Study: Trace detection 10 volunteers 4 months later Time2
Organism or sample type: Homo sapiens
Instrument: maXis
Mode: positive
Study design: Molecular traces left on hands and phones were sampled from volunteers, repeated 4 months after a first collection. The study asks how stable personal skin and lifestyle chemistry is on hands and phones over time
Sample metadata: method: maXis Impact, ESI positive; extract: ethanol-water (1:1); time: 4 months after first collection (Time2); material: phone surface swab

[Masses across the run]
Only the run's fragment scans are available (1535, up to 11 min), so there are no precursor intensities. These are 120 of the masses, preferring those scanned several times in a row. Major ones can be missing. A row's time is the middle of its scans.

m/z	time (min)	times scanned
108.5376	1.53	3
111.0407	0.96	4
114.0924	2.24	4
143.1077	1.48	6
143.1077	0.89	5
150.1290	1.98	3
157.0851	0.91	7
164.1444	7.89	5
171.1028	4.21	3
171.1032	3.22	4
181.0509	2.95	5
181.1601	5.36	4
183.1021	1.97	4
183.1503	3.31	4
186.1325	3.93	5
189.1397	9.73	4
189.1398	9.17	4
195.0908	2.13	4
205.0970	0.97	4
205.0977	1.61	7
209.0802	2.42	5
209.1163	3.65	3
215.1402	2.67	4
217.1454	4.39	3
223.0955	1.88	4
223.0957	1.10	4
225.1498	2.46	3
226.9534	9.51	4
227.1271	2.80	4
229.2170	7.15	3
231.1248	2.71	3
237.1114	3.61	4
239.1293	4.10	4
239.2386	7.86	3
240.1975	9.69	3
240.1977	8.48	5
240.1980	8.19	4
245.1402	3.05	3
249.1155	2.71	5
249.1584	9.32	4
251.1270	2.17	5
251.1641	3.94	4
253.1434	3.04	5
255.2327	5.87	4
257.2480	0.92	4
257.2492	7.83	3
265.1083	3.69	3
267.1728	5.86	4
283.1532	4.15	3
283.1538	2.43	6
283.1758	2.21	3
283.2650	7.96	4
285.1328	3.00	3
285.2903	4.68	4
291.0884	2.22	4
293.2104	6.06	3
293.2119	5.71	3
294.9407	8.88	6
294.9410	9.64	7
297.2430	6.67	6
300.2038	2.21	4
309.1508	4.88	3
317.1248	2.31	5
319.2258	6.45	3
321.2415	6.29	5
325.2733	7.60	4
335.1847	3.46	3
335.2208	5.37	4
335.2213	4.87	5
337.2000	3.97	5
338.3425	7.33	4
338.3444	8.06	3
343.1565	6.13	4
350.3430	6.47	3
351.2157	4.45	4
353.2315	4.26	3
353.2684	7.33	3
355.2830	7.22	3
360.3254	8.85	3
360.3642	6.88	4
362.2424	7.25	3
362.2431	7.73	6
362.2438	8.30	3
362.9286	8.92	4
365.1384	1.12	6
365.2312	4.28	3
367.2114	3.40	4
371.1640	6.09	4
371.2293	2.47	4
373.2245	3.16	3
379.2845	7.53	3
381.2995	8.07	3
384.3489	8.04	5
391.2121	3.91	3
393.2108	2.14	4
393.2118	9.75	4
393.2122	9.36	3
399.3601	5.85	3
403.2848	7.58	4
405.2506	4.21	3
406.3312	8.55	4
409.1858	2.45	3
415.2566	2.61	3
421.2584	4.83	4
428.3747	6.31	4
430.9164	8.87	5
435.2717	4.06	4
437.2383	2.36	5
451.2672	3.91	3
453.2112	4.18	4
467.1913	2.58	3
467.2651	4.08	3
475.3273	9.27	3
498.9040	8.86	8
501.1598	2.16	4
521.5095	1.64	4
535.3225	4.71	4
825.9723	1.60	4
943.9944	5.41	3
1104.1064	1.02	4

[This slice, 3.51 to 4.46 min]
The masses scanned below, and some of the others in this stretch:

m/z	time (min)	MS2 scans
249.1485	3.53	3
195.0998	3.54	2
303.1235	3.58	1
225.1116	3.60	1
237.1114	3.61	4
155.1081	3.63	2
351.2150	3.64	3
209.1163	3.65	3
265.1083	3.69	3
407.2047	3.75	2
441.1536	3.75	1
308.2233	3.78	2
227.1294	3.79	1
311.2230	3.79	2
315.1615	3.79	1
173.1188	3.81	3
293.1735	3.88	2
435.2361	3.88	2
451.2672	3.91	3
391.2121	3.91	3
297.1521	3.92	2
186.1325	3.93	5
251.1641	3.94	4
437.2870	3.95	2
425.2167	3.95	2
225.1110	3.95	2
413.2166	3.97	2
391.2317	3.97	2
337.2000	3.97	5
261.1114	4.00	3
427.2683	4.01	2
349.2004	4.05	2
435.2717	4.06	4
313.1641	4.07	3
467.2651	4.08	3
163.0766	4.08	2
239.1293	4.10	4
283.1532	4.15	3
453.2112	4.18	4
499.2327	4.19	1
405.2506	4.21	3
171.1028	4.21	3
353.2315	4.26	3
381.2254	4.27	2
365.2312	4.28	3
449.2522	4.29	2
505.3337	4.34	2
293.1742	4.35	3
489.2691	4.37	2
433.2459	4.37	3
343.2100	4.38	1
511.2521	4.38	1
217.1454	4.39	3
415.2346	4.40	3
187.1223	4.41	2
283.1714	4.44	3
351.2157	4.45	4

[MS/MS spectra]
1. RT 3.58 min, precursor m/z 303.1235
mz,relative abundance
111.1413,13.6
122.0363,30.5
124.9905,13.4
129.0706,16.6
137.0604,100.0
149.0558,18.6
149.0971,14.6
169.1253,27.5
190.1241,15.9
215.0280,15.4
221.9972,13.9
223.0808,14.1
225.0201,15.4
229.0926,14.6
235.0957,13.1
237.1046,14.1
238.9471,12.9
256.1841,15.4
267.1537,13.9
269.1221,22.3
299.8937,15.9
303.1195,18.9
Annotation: Best ion formula, uncertain: C17H19O5+. Some main peaks are unassigned, so the spectrum may be mixed.

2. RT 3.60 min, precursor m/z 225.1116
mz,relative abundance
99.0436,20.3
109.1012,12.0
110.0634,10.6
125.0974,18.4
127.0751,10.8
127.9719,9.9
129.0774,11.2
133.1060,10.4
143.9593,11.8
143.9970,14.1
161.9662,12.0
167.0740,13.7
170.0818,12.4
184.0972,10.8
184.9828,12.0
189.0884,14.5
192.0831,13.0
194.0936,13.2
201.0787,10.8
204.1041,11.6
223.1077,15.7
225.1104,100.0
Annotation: Best ion formula, uncertain: C12H17O4+. Another ion of the same compound would help confirm this.

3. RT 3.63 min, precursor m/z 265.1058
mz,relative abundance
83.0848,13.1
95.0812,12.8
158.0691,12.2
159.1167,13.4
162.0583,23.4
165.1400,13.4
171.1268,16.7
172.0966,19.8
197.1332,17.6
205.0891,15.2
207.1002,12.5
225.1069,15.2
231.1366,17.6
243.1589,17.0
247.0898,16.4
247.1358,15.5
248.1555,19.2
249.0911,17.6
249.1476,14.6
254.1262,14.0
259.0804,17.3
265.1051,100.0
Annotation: Best ion formula, uncertain: C14H17O5+. This scan alone may not settle the call. Some main peaks are unassigned, so the spectrum may be mixed.

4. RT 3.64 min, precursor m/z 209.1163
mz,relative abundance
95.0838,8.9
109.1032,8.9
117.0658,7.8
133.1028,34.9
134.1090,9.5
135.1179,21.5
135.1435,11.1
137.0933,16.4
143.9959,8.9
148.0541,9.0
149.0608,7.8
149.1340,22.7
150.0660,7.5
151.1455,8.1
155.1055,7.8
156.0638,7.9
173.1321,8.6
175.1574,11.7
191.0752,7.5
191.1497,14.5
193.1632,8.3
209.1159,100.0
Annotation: Best ion formula, uncertain: C12H17O3+. This scan alone may not settle the call.

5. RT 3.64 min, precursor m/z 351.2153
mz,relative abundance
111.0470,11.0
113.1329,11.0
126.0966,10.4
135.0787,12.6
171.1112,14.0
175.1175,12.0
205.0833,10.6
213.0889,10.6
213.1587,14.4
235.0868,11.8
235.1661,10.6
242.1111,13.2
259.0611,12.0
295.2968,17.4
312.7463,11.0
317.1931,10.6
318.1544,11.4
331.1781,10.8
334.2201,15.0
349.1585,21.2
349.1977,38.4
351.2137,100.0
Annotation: Best ion formula, uncertain: C20H31O5+. This spectrum alone may not be enough to confirm it.

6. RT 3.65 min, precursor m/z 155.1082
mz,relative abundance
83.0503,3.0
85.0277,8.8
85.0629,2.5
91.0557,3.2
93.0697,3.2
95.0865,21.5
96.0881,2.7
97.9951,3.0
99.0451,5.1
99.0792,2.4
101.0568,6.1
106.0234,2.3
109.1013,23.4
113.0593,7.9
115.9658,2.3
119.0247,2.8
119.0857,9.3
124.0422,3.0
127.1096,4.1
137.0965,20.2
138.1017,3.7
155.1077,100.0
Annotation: C9H15O2+; most likely C9H14O2 as [M+H]+. No structure assigned. (p = 0.88).
Peak assignments: 83.0503 C5H7O+ (loss of C4H8O); 85.0277 C4H5O2+ (loss of C5H10); 85.0629 C5H9O+ (loss of C4H6O); 91.0557 C7H7+; 93.0697 C7H9+ (loss of C2H6O2); 95.0865 C7H11+ (loss of C2H4O2); 99.0451 C5H7O2+ (loss of C4H8); 99.0792 C6H11O+ (loss of C3H4O); 109.1013 C8H13+ (loss of CH2O2); 113.0593 C6H9O2+ (loss of C3H6); 119.0857 C9H11+ (loss of 2 H2O); 137.0965 C9H13O+ (loss of H2O); 155.1077 precursor
Possible structures for C9H14O2 [M+H]+ (probability): 5-pent-1-enyloxolan-2-one, CCCC=CC1CCC(=O)O1 (0.13); 5-(3-methylbut-1-enyl)oxolan-2-one, CC(C)C=CC1CCC(=O)O1 (0.04); none of these (0.83)

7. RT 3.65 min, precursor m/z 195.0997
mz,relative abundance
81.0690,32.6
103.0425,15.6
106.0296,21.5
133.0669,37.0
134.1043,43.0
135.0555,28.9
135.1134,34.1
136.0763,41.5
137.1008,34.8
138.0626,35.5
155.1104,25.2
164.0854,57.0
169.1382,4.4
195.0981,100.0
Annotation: Ion formula C9H16NaO3+; adduct and structure open. Another ion of the same compound would help confirm this. Some main peaks are unassigned, so the spectrum may be mixed.

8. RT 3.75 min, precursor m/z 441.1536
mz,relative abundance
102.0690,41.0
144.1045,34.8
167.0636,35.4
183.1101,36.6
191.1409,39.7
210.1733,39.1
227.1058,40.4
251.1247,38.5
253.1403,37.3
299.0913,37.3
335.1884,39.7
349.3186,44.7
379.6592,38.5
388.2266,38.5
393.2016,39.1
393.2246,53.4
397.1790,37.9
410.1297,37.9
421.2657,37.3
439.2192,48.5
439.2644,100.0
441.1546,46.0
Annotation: Best ion formula, uncertain: C22H26NaO8+. Another ion of the same compound would help confirm this. Some main peaks are unassigned, so the spectrum may be mixed.

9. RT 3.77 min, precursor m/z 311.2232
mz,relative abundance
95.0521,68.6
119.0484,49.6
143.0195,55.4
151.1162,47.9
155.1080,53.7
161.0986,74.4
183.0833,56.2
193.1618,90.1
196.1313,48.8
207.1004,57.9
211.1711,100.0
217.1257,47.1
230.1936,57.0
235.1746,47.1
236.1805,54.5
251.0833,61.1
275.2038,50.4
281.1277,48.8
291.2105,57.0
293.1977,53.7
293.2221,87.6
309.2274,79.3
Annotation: Best ion formula, uncertain: C18H31O4+. This scan alone may not settle the call. Some main peaks are unassigned, so the spectrum may be mixed.

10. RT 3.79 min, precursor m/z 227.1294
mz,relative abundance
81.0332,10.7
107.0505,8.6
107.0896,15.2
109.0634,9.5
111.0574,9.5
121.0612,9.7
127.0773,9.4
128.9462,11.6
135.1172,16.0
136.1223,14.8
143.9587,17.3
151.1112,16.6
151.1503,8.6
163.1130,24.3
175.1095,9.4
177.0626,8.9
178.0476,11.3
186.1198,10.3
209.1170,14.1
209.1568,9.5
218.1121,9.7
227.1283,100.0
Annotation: Best ion formula, uncertain: C12H19O4+.

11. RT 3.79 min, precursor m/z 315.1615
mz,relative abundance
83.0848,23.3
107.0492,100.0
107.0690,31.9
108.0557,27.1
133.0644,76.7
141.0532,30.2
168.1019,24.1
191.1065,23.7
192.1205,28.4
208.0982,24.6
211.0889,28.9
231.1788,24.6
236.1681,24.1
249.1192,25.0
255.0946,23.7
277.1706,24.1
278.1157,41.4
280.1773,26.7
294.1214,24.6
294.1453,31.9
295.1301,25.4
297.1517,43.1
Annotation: Best ion formula, uncertain: C19H23O4+. Some main peaks are unassigned, so the spectrum may be mixed.

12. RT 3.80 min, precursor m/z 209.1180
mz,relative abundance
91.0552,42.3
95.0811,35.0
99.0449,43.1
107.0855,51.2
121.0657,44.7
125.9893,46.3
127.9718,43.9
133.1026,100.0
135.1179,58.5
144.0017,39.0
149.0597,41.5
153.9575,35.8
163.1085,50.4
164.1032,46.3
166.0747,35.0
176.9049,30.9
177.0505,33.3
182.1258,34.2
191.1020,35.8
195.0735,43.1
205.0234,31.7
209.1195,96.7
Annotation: Ion formula C12H17O3+; adduct and structure open.

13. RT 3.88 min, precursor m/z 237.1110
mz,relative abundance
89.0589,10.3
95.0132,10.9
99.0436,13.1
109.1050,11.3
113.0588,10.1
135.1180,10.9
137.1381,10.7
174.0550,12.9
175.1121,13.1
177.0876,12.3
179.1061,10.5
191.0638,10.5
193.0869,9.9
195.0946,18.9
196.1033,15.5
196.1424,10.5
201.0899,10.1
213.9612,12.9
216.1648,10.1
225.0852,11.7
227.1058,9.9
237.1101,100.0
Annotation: Best ion formula, uncertain: C11H18NaO4+. Another ion of the same compound would help confirm this.

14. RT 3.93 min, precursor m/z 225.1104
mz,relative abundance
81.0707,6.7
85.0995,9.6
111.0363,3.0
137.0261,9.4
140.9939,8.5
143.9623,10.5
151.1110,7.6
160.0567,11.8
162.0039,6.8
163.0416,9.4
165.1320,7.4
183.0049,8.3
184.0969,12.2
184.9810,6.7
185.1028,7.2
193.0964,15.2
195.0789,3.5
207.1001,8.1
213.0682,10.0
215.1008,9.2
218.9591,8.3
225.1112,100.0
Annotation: Best ion formula, uncertain: C10H18NaO4+. Another ion of the same compound would help confirm this.

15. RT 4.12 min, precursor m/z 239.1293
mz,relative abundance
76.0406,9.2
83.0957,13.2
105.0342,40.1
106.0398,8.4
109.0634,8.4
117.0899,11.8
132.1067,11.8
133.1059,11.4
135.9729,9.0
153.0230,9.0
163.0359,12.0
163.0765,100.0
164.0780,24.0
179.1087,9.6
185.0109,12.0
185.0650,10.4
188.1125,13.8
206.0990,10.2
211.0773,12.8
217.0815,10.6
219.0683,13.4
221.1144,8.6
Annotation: Best ion formula, uncertain: C13H19O4+.

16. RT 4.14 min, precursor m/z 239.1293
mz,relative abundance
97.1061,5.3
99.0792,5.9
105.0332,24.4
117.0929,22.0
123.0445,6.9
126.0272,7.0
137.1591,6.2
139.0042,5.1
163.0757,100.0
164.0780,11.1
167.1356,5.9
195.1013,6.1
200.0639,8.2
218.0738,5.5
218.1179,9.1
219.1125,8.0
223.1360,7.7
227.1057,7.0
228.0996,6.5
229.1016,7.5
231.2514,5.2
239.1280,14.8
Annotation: Best ion formula, uncertain: C13H19O4+. (p = 0.57).
Peak assignments: 99.0792 C6H11O+; 105.0332 C7H5O+; 123.0445 C7H7O2+; 163.0757 C10H11O2+ (loss of C3H8O2); 195.1013 C11H15O3+ (loss of C2H4O); 239.1280 precursor
Possible structures for C13H18O4 [M+H]+ (probability): 1-(2-hydroxypropoxy)propan-2-yl benzoate, CC(O)COCC(C)OC(=O)c1ccccc1 (0.32); 1-(1-hydroxypropan-2-yloxy)propan-2-yl benzoate, CC(CO)OCC(C)OC(=O)c1ccccc1 (0.04); none of these (0.64)

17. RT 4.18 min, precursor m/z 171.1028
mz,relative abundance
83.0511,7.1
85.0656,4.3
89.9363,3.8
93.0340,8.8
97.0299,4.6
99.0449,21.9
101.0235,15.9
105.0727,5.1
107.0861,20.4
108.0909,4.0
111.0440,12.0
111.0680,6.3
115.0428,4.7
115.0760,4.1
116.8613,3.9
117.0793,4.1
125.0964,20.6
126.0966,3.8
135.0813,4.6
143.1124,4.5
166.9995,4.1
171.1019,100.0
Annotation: C9H15O3+; most likely C9H14O3 as [M+H]+. No structure assigned. (p = 0.89).
Peak assignments: 85.0656 C5H9O+ (loss of C4H6O2); 93.0340 C6H5O+; 97.0299 C5H5O2+ (loss of C4H10O); 99.0449 C5H7O2+ (loss of C4H8O); 101.0235 C4H5O3+ (loss of C5H10); 107.0861 C8H11+ (loss of CH2O2 + H2O); 111.0440 C6H7O2+ (loss of C3H8O); 115.0760 C6H11O2+ (loss of C3H4O); 125.0964 C8H13O+ (loss of CH2O2); 135.0813 C9H11O+ (loss of 2 H2O); 171.1019 precursor

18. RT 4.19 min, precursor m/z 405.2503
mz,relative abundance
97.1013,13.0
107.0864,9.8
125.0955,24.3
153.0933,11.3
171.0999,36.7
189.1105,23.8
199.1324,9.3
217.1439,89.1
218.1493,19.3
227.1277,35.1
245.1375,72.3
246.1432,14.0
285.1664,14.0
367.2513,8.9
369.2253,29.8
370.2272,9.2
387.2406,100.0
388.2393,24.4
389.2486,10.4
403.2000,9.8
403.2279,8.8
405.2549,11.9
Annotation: Best ion formula, uncertain: C20H37O8+.
Peak assignments: 97.1013 C7H13+; 107.0864 C8H11+; 125.0955 C8H13O+; 171.0999 C9H15O3+; 189.1105 C9H17O4+; 199.1324 C11H19O3+; 217.1439 C11H21O4+; 227.1277 C12H19O4+; 245.1375 C12H21O5+; 285.1664 C15H25O5+; 369.2253 C20H33O6+ (loss of 2 H2O); 387.2406 C20H35O7+ (loss of H2O)

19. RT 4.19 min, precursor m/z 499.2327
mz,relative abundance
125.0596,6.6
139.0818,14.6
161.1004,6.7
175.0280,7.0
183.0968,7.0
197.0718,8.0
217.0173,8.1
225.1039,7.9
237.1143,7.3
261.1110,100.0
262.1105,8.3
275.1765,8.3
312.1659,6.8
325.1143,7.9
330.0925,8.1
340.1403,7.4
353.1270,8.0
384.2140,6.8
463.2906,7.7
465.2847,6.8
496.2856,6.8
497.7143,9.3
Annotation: Best ion formula, uncertain: C26H36NaO8+. Another ion of the same compound would help confirm this. (p = 0.53).
Peak assignments: 125.0596 C7H9O2+; 183.0968 C8H16NaO3+; 237.1143 C13H17O4+

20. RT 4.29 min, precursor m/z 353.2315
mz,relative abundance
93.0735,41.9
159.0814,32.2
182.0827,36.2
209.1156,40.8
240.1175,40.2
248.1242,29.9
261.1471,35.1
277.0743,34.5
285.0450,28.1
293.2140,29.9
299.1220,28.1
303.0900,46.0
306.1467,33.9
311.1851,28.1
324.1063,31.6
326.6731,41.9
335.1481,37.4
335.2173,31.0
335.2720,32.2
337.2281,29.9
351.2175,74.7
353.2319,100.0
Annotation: Best ion formula, uncertain: C20H33O5+. Some main peaks are unassigned, so the spectrum may be mixed.

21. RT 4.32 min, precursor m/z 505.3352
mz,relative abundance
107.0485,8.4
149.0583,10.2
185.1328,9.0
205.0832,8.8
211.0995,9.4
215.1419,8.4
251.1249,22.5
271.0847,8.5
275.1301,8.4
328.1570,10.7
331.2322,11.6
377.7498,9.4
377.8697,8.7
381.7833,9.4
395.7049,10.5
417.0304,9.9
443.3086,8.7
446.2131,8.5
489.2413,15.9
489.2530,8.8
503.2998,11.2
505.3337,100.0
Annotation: Best ion formula, uncertain: C24H50NaO9+. Another ion of the same compound would help confirm this.

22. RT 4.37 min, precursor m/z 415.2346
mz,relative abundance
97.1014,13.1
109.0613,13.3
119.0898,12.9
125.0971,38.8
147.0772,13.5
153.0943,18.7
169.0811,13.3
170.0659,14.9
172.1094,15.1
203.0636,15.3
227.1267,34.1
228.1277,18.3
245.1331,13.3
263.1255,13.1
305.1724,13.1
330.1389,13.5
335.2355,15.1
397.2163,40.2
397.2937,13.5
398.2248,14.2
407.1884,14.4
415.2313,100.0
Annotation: Best ion formula, uncertain: C21H35O8+. Another ion of the same compound would help confirm this. Some main peaks are unassigned, so the spectrum may be mixed.

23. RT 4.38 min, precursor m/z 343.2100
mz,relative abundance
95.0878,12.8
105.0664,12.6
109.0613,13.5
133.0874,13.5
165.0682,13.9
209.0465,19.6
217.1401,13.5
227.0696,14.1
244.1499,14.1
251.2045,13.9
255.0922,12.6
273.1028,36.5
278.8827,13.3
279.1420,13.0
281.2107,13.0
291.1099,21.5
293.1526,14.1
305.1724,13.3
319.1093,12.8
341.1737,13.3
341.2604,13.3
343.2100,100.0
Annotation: Best ion formula, uncertain: C18H31O6+. This spectrum alone may not be enough to confirm it. Some main peaks are unassigned, so the spectrum may be mixed.

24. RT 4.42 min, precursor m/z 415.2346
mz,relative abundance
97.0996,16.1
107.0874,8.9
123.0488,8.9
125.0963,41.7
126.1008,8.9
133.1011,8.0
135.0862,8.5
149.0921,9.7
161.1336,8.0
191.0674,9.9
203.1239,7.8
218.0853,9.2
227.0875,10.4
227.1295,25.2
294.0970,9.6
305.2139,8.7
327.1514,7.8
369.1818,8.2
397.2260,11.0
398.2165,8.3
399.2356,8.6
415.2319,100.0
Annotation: Best ion formula, uncertain: C21H35O8+. Another ion of the same compound would help confirm this.

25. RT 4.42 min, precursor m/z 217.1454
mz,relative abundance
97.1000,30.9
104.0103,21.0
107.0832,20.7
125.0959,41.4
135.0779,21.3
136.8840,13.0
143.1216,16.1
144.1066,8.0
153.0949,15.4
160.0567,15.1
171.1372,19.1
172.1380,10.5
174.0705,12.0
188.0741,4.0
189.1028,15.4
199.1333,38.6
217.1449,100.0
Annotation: Best ion formula, uncertain: C11H21O4+. (p = 0.58).
Peak assignments: 97.1000 C7H13+; 125.0959 C8H13O+ (loss of C3H8O3); 171.1372 C10H19O2+ (loss of CH2O2); 199.1333 C11H19O3+ (loss of H2O); 217.1449 precursor
Possible structures for C11H20O4 [M+H]+ (probability): azelaic acid monoethyl ester, CCOC(=O)CCCCCCCC(=O)O (0.17); none of these (0.83)

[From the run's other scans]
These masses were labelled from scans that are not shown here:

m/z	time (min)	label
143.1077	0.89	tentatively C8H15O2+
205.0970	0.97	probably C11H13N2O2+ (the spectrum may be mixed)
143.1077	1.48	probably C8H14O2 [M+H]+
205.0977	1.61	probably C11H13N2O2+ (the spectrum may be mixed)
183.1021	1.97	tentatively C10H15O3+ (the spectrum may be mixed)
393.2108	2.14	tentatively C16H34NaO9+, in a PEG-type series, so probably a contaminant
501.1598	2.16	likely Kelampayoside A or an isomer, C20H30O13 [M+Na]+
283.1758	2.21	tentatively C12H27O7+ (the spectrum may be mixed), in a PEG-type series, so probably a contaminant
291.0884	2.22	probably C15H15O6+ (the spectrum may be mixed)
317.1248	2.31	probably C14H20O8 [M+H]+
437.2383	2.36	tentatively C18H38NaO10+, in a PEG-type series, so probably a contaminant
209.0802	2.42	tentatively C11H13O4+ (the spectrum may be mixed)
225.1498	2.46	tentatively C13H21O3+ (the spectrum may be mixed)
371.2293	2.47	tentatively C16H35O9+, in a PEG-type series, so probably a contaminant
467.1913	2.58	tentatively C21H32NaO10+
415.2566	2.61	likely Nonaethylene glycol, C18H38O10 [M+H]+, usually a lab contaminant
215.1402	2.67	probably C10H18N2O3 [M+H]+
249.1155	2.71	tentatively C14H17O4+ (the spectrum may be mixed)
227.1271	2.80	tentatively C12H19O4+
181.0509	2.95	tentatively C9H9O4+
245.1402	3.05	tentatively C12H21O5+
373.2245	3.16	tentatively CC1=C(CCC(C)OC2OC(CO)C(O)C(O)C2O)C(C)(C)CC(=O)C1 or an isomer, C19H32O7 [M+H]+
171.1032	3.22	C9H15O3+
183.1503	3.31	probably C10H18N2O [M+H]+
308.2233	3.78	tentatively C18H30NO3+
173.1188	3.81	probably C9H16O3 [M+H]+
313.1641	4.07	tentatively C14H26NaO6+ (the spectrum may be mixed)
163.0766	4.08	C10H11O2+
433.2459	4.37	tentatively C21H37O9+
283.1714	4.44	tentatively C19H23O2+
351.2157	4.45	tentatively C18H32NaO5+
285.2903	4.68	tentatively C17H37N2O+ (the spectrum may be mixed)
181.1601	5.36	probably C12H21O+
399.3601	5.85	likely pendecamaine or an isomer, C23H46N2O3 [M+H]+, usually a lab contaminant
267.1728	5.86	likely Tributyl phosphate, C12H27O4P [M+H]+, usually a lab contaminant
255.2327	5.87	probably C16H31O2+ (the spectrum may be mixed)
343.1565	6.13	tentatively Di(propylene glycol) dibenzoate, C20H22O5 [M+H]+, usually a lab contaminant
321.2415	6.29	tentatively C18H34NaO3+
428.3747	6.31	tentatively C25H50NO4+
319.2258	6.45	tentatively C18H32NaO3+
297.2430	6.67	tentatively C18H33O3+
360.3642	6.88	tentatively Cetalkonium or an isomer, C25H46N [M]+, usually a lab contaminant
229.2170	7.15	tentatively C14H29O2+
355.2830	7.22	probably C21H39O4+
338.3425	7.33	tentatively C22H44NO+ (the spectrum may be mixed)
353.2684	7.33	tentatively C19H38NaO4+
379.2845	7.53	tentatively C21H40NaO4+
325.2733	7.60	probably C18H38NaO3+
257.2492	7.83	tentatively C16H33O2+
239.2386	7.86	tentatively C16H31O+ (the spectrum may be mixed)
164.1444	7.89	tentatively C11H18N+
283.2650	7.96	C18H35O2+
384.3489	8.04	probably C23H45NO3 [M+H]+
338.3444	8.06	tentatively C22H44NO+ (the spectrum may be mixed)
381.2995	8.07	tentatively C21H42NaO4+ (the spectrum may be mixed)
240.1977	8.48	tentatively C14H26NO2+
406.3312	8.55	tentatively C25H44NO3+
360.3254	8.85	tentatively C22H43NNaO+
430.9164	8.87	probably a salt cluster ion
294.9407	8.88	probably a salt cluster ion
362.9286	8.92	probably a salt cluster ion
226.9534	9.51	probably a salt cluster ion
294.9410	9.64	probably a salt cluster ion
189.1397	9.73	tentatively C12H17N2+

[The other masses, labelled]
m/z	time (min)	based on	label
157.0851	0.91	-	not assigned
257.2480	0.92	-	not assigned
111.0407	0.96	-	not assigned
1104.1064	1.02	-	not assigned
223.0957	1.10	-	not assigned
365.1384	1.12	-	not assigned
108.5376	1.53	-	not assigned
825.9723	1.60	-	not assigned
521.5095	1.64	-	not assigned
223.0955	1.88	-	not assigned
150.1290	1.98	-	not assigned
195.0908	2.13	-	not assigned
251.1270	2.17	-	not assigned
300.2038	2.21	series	likely an ethoxylated polymer, in a series with steps of C2H4O
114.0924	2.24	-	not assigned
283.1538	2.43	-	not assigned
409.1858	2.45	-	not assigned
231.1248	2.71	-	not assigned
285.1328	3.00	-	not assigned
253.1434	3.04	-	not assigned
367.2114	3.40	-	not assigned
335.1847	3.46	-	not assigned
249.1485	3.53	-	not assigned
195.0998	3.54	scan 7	probably C9H16NaO3+ (the spectrum may be mixed)
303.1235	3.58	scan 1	tentatively C17H19O5+ (the spectrum may be mixed)
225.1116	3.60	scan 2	tentatively C12H17O4+
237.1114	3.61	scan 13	tentatively C11H18NaO4+
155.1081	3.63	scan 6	probably C9H14O2 [M+H]+
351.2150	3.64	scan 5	tentatively C20H31O5+
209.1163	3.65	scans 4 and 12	tentatively C12H17O3+
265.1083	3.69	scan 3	tentatively C14H17O5+ (the spectrum may be mixed)
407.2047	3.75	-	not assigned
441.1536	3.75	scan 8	tentatively C22H26NaO8+ (the spectrum may be mixed)
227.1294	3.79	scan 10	tentatively C12H19O4+
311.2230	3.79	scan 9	tentatively C18H31O4+ (the spectrum may be mixed)
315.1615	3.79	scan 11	tentatively C19H23O4+ (the spectrum may be mixed)
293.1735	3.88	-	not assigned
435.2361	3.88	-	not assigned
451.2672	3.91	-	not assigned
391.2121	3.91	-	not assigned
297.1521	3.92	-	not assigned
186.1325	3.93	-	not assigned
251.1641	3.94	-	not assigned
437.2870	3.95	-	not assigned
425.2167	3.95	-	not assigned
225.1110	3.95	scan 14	tentatively C10H18NaO4+
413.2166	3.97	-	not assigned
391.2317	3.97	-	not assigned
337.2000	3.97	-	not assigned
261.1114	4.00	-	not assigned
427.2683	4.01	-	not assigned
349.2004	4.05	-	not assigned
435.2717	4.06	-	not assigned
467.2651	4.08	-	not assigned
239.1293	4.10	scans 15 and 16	tentatively C13H19O4+
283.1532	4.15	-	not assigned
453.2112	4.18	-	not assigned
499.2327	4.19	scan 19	tentatively C26H36NaO8+
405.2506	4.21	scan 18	tentatively C20H37O8+
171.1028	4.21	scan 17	probably C9H14O3 [M+H]+
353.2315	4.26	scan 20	tentatively C20H33O5+ (the spectrum may be mixed)
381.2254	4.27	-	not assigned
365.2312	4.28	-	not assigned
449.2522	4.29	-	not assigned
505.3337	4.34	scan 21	tentatively C24H50NaO9+
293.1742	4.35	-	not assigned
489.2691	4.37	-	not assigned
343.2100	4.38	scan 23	tentatively C18H31O6+ (the spectrum may be mixed)
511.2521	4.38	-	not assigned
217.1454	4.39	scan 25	tentatively C11H21O4+
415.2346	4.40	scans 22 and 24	tentatively C21H35O8+ (the spectrum may be mixed)
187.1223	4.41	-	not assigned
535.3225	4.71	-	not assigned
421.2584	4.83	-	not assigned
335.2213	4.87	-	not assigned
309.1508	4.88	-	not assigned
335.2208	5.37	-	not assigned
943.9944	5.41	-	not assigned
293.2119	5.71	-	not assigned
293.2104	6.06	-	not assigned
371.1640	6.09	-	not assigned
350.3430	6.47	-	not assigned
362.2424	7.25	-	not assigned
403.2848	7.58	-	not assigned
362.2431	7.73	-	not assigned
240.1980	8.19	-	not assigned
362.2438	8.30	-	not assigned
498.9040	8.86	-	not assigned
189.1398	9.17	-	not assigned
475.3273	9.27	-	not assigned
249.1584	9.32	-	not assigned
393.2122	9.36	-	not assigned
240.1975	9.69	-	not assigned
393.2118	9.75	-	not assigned